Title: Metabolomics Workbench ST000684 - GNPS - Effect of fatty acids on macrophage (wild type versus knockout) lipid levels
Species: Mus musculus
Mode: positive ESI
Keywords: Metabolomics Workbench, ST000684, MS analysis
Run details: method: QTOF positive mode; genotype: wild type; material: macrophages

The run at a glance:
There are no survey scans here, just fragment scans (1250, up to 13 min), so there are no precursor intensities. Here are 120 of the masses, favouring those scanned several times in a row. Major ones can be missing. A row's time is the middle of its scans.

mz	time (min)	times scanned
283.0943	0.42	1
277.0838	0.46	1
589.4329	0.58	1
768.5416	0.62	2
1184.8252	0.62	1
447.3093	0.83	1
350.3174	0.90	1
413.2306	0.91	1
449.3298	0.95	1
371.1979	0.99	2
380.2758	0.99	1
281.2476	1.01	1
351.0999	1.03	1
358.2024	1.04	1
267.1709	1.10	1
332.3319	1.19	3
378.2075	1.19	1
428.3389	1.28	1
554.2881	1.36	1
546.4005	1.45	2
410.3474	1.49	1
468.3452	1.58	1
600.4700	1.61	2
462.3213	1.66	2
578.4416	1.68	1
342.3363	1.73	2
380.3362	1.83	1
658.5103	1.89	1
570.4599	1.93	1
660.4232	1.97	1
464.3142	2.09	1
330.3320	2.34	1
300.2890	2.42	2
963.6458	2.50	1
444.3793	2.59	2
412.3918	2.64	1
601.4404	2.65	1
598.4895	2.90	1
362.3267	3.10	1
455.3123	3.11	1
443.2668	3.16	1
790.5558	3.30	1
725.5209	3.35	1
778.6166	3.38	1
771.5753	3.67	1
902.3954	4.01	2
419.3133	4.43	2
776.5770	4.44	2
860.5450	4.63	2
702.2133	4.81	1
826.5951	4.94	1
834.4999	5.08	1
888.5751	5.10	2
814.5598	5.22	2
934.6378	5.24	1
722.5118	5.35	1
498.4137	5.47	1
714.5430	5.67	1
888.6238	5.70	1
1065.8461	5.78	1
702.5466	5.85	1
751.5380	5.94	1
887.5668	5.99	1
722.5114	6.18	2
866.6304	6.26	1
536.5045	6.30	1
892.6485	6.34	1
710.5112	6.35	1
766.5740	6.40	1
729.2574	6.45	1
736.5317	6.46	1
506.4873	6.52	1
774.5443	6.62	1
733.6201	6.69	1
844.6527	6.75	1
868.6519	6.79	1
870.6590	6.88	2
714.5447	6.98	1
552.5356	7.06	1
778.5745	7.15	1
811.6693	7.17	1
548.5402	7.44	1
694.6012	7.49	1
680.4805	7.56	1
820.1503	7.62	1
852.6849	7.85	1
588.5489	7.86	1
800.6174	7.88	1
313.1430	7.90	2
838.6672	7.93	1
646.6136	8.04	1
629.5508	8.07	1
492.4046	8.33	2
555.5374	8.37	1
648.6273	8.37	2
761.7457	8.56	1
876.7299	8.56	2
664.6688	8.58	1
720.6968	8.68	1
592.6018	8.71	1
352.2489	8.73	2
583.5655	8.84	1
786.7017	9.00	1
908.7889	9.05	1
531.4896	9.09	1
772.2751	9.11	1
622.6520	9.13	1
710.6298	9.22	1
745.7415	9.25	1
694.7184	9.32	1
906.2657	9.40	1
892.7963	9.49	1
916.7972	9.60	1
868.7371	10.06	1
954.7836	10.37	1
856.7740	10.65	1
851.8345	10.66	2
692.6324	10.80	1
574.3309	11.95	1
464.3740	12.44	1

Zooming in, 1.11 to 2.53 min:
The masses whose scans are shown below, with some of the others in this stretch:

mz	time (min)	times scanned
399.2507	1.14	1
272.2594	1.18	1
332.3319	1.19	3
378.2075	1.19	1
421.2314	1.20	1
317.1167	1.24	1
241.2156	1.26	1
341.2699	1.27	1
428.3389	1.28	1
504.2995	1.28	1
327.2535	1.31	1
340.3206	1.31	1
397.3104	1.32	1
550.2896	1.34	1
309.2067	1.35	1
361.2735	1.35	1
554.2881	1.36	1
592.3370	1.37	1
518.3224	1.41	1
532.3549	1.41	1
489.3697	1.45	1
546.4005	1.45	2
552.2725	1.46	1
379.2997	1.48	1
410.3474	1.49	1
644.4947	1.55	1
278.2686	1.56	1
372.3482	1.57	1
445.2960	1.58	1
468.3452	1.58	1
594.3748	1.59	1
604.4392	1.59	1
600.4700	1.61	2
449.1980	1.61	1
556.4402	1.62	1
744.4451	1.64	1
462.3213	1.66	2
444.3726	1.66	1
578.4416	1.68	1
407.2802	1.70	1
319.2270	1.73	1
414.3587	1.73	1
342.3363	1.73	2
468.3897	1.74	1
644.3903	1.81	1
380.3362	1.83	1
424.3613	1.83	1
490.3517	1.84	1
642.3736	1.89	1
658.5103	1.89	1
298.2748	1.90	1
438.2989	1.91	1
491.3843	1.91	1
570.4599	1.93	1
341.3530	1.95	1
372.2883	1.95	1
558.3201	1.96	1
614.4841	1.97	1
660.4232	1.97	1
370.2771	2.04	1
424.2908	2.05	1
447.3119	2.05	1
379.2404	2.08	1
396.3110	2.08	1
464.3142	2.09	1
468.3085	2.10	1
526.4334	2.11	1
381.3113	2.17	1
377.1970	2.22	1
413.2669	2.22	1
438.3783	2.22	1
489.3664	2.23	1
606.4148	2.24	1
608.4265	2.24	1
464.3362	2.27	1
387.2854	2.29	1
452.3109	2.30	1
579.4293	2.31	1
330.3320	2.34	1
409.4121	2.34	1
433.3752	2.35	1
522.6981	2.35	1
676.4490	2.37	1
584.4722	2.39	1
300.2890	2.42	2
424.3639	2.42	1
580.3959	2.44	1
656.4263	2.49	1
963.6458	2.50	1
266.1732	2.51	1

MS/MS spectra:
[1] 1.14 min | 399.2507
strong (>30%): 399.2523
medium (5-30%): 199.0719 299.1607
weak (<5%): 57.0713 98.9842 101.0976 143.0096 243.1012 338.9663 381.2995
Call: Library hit: Tri(butoxyethyl)phosphate; C18H39O7P; [M+H]+; CCCCOCCOP(=O)(OCCOCCCC)OCCOCCCC. The isomer CCCCOC(C)OP(=O)(OC(C)OCCCC)OC(C)OCCCC fits about as well. Compound class: Organic acids and derivatives > Organic phosphoric acids and derivatives.
Annotated peaks:
m/z 98.9842 H4O4P+
m/z 143.0096 C2H8O5P+
m/z 199.0719 C6H16O5P+
m/z 299.1607 C12H28O6P+
m/z 399.2523 precursor

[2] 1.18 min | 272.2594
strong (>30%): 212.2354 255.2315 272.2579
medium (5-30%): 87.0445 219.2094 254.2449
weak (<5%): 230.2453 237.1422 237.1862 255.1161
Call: Ion formula C16H34NO2+; adduct and structure open. This scan alone may not settle the call.

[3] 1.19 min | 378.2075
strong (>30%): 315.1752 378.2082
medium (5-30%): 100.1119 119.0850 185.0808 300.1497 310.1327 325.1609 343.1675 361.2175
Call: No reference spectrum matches. No confident formula. By mass alone: 119.0850 C9H11+, 100.1119 C6H14N+.

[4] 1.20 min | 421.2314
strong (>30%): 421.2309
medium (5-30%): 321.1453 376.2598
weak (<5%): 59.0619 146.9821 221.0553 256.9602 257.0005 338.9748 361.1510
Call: Appears at about the same time as scan 1, and together they fit one molecule, C18H39O7P, as [M+H]+ there and [M+Na]+ here. That would make the ion C18H39NaO7P+.

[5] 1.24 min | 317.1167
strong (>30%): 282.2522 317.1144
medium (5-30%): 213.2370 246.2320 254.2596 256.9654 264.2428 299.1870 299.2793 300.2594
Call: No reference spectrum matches. No confident formula.

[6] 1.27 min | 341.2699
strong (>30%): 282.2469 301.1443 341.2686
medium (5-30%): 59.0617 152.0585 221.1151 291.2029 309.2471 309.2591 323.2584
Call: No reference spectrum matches. No confident formula. Losses from the precursor: H2O to 323.2584.

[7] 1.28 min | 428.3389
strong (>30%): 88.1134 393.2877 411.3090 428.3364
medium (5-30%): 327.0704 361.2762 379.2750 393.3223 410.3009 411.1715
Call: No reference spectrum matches. No confident formula.

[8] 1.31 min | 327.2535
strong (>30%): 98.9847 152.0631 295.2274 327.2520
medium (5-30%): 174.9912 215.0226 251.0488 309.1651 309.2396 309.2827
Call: Ion formula probably C19H35O4+.

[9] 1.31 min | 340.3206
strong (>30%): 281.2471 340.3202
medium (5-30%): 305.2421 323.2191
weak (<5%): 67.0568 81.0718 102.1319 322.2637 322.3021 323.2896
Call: Ion formula C21H42NO2+; adduct and structure open.
Annotated peaks:
m/z 281.2471 C18H33O2+ loss of C3H9N
m/z 340.3202 precursor

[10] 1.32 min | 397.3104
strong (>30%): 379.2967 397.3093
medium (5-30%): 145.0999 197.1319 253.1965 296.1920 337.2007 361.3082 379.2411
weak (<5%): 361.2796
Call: Ion formula probably C27H41O2+.

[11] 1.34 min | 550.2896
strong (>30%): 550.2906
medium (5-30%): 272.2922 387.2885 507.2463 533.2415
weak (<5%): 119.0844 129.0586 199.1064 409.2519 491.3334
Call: C27H46NNaO7P+; most likely C27H46NO7P as [M+Na]+. No structure assigned. This scan alone may not settle the call.
Annotated peaks:
m/z 119.0844 C9H11+
m/z 507.2463 C25H41NaO7P+ loss of C2H5N
m/z 550.2906 precursor

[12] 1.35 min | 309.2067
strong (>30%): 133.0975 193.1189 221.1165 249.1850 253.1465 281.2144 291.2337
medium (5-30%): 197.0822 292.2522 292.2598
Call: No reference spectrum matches. No confident formula. Losses from the precursor: C2H4O2 to 249.1850.

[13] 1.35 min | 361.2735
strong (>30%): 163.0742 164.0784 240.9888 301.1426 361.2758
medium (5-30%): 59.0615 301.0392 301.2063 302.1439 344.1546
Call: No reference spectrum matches. No confident formula.

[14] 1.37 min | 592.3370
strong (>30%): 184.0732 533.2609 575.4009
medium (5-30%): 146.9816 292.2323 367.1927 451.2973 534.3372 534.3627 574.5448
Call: Ion formula probably C30H52NNaO7P+. Class: Glycerophospholipids.
Annotated peaks:
m/z 146.9816 C2H5NaO4P+
m/z 451.2973 C26H44O4P+
m/z 533.2609 C27H43NaO7P+ loss of C3H9N

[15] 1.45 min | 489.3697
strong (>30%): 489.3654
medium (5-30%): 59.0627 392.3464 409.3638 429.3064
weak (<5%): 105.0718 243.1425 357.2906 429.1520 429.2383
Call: Ion formula probably C29H49N2O4+.

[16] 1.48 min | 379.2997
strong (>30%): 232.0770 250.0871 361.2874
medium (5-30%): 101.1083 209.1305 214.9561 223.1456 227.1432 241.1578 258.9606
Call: Ion formula probably C27H39O+.

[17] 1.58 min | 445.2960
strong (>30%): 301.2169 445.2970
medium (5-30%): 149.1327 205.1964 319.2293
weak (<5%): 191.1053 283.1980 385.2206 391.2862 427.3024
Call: Ion formula C27H41O5+; adduct and structure open. This ion alone may not settle the call.
Annotated peaks:
m/z 149.1327 C11H17+
m/z 301.2169 C20H29O2+
m/z 445.2970 precursor

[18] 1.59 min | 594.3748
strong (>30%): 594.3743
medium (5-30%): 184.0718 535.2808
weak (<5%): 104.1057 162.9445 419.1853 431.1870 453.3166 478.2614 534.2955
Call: Ion formula C29H57NO9P+; adduct and structure open. Class: Glycerophospholipids.
Annotated peaks:
m/z 534.2955 C26H47O9P+•
m/z 594.3743 precursor

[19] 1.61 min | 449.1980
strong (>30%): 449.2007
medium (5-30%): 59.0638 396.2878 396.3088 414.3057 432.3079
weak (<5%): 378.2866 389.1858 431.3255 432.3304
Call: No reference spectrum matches. No confident formula.

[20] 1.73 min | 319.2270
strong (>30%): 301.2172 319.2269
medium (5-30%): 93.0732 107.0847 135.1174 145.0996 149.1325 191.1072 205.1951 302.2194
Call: Ion formula C20H31O3+; adduct and structure open.
Annotated peaks:
m/z 107.0847 C8H11+
m/z 135.1174 C10H15+
m/z 149.1325 C11H17+
m/z 191.1072 C12H15O2+
m/z 205.1951 C15H25+
m/z 301.2172 C20H29O2+ loss of H2O
m/z 319.2269 precursor

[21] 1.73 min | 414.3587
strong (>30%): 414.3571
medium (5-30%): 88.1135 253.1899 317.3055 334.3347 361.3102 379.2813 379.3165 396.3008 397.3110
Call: Ion formula probably C24H48NO4+.

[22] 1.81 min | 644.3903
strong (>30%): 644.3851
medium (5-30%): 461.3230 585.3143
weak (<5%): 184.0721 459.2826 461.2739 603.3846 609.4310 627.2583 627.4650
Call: A weak lead: PC 23:1;O, C31H60NO9P, [M+Na]+.
Annotated peaks:
m/z 459.2826 C22H45NaO6P+
m/z 585.3143 C28H51NaO9P+ loss of C3H9N
m/z 644.3851 precursor

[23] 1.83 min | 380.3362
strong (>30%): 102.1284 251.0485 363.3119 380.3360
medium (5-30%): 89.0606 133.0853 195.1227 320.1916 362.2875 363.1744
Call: Ion formula C20H46NO5+; adduct and structure open. Class: Organooxygen compounds.
Annotated peaks:
m/z 195.1227 C8H19O5+
m/z 363.3119 C20H43O5+ loss of NH3
m/z 380.3360 precursor

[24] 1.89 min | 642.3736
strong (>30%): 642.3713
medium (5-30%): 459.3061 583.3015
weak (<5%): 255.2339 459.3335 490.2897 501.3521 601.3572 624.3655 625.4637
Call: Ion formula probably C31H58NNaO9P+.
Annotated peaks:
m/z 501.3521 C29H50NaO5+
m/z 583.3015 C28H49NaO9P+ loss of C3H9N
m/z 624.3655 C31H56NNaO8P+ loss of H2O
m/z 642.3713 precursor

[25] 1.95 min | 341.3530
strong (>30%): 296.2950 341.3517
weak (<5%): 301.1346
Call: Likely N-[3-(dimethylamino)propyl]hexadecanamide, CCCCCCCCCCCCCCCC(=O)NCCCN(C)C or a close isomer (C21H44N2O, [M+H]+). Class: Fatty Acyls.
Annotated peaks:
m/z 296.2950 C19H38NO+ loss of C2H7N
m/z 341.3517 precursor

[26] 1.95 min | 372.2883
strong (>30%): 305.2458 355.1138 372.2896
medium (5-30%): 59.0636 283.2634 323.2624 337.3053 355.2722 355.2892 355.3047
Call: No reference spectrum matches. No confident formula.

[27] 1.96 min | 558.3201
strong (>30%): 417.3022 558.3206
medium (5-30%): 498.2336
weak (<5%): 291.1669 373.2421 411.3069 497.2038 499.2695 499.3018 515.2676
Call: Ion formula probably C28H49NO8P+. This scan alone may not settle the call.

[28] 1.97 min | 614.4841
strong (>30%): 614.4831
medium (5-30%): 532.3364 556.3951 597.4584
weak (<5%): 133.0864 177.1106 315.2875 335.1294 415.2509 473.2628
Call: C31H68NO10+; most likely C31H64O10 as [M+NH4]+. No structure assigned. Class: Organooxygen compounds.
Annotated peaks:
m/z 133.0864 C6H13O3+
m/z 315.2875 C19H39O3+
m/z 415.2509 C18H39O10+
m/z 597.4584 C31H65O10+ loss of NH3
m/z 614.4831 precursor
Ranked candidates for C31H64O10 [M+NH4]+:
CCCCCCCCCCCCCOCCOCCOCCOCCOCCOCCOCCOCCOCCO 33%
CC(C)CCCCCCCCCCOCCOCCOCCOCCOCCOCCOCCOCCOCCO 20%
CCCCCCCCCCC(C)COCCOCCOCCOCCOCCOCCOCCOCCOCCO 6%
something else 41%

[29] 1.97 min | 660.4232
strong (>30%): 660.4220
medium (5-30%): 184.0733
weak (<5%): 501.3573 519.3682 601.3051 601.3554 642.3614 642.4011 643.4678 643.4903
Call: Likely the lipid PS O-28:3 (C34H62NO9P, [M+H]+).
Annotated peaks:
m/z 184.0733 C5H15NO4P+
m/z 519.3682 C31H51O6+
m/z 660.4220 precursor

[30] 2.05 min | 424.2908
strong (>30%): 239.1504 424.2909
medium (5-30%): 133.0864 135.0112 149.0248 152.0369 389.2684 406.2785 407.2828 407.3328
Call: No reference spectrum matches. No confident formula. Losses from the precursor: H2O to 406.2785. By mass alone: 133.0864 C6H13O3+. Possible markers: 133.0864 (polyethylene glycol unit).

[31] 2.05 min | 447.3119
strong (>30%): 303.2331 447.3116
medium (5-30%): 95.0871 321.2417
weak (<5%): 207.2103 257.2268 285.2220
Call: [M+H]+ of C27H42O5; best candidate, uncertain: CC(C)CCCC(C)C1CCC2C(=CC(=O)OC3(C)CCC(O)CC3=O)C(=O)CCC21C.
Annotated peaks:
m/z 207.2103 C15H27+
m/z 303.2331 C20H31O2+
m/z 321.2417 C20H33O3+
m/z 447.3116 precursor
Ranked candidates for C27H42O5 [M+H]+:
CC(C)CCCC(C)C1CCC2C(=CC(=O)OC3(C)CCC(O)CC3=O)C(=O)CCC21C 69%
something else 31%

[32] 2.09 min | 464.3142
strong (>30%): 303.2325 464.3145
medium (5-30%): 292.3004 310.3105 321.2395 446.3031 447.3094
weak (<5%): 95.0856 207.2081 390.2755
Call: A weak lead: LPE O-18:2, C23H46NO6P, [M+H]+.
Annotated peaks:
m/z 95.0856 C7H11+
m/z 292.3004 C20H38N+
m/z 303.2325 C20H31O2+
m/z 310.3105 C20H40NO+
m/z 390.2755 C20H41NO4P+ loss of C3H6O2
m/z 446.3031 C23H45NO5P+ loss of H2O
m/z 464.3145 precursor

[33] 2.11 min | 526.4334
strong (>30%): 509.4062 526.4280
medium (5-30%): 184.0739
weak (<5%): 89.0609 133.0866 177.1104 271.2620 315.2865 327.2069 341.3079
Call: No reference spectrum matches. Candidate ion formulas, none certain: C31H57N3NaO2+, score 0.08. Losses from the precursor: NH3 to 509.4062. By mass alone: 133.0866 C6H13O3+.

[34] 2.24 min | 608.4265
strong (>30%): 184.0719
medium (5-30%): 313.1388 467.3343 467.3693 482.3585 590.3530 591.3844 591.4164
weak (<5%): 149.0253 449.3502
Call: Ion formula C31H63NO8P+; adduct and structure open. Class: Glycerophospholipids.
Annotated peaks:
m/z 313.1388 C12H26O7P+
m/z 482.3585 C24H53NO6P+

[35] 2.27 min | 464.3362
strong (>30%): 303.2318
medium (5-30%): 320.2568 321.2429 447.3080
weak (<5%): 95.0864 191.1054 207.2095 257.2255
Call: Ion formula C27H46NO5+; adduct and structure open.
Annotated peaks:
m/z 303.2318 C20H31O2+
m/z 320.2568 C20H34NO2+
m/z 321.2429 C20H33O3+
m/z 447.3080 C27H43O5+ loss of NH3

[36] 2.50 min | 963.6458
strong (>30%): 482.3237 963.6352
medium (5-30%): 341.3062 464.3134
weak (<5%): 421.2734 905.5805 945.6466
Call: Ion formula C46H97N2O14P2+; adduct and structure open. Class: Glycerophospholipids.

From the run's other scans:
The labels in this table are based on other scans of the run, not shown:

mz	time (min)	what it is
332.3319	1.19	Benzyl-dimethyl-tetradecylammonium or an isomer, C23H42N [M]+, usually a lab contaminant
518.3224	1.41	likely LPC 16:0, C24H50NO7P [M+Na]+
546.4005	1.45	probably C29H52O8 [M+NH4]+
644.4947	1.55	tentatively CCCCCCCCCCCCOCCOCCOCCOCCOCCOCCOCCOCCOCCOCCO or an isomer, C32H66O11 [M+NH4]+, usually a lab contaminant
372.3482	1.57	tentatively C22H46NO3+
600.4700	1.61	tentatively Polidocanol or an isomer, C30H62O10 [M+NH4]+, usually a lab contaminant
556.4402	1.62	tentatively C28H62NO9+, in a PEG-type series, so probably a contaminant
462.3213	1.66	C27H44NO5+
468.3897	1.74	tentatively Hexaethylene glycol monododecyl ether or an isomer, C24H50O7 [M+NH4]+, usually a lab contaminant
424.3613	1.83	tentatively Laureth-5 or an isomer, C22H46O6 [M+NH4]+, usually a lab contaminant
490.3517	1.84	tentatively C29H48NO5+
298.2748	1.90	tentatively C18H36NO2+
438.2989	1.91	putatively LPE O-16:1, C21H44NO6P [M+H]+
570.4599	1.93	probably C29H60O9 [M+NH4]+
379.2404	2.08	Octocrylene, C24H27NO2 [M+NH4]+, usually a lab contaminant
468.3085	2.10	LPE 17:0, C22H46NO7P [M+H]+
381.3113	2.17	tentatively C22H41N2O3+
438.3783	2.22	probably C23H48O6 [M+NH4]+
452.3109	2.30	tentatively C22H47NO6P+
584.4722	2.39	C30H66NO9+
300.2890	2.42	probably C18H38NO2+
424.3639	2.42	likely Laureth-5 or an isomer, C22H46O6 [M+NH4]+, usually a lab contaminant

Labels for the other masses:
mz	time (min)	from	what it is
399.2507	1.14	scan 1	putatively Tri(butoxyethyl)phosphate or an isomer, C18H39O7P [M+H]+, usually a lab contaminant
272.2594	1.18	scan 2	probably C16H34NO2+
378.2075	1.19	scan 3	not assigned
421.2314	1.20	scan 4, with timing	probably [M+Na]+ of the molecule that gives 399.2507 (putatively Tri(butoxyethyl)phosphate or an isomer), usually a lab contaminant
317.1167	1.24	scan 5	not assigned
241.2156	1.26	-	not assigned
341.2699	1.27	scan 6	not assigned
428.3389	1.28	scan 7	not assigned
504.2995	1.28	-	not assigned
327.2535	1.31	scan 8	tentatively C19H35O4+
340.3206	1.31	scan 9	C21H42NO2+
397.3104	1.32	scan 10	tentatively C27H41O2+
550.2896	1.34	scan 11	probably C27H46NO7P [M+Na]+
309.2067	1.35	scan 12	not assigned
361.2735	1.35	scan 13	not assigned
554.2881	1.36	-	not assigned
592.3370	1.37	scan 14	tentatively C30H52NNaO7P+
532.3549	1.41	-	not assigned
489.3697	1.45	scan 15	tentatively C29H49N2O4+
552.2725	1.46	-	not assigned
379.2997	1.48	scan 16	tentatively C27H39O+
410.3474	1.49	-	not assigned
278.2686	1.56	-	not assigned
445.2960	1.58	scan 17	probably C27H41O5+
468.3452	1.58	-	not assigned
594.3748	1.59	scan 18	C29H57NO9P+
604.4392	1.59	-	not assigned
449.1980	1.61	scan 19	not assigned
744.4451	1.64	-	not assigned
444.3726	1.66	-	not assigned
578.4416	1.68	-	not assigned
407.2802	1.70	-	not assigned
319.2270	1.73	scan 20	C20H31O3+
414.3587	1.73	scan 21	tentatively C24H48NO4+
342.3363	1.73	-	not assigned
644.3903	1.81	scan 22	tentatively PC 23:1;O, C31H60NO9P [M+Na]+
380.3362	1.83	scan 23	C20H46NO5+, in a PEG-type series, so probably a contaminant
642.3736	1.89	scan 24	tentatively C31H58NNaO9P+
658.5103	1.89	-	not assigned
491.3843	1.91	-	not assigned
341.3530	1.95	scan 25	likely N-[3-(dimethylamino)propyl]hexadecanamide or an isomer, C21H44N2O [M+H]+, usually a lab contaminant
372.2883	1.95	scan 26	not assigned
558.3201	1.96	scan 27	tentatively C28H49NO8P+
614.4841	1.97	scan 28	probably C31H64O10 [M+NH4]+
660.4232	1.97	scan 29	likely PS O-28:3, C34H62NO9P [M+H]+
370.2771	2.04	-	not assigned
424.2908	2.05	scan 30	not assigned
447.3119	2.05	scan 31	tentatively CC(C)CCCC(C)C1CCC2C(=CC(=O)OC3(C)CCC(O)CC3=O)C(=O)CCC21C, C27H42O5 [M+H]+
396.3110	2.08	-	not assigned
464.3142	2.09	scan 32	tentatively LPE O-18:2, C23H46NO6P [M+H]+
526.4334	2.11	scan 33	not assigned
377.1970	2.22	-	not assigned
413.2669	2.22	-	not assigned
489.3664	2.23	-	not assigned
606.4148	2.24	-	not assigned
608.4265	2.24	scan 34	C31H63NO8P+
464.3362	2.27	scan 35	C27H46NO5+
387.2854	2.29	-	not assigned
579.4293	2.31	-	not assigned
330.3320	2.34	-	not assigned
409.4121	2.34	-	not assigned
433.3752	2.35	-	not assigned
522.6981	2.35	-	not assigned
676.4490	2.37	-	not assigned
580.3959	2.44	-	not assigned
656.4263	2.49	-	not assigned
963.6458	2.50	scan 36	C46H97N2O14P2+
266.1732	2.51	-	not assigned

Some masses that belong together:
- At 1.14 min, 2 masses probably come from one molecule, putatively Tri(butoxyethyl)phosphate or an isomer (C18H39O7P), usually a lab contaminant: 399.2507 [M+H]+ and 421.2314 [M+Na]+.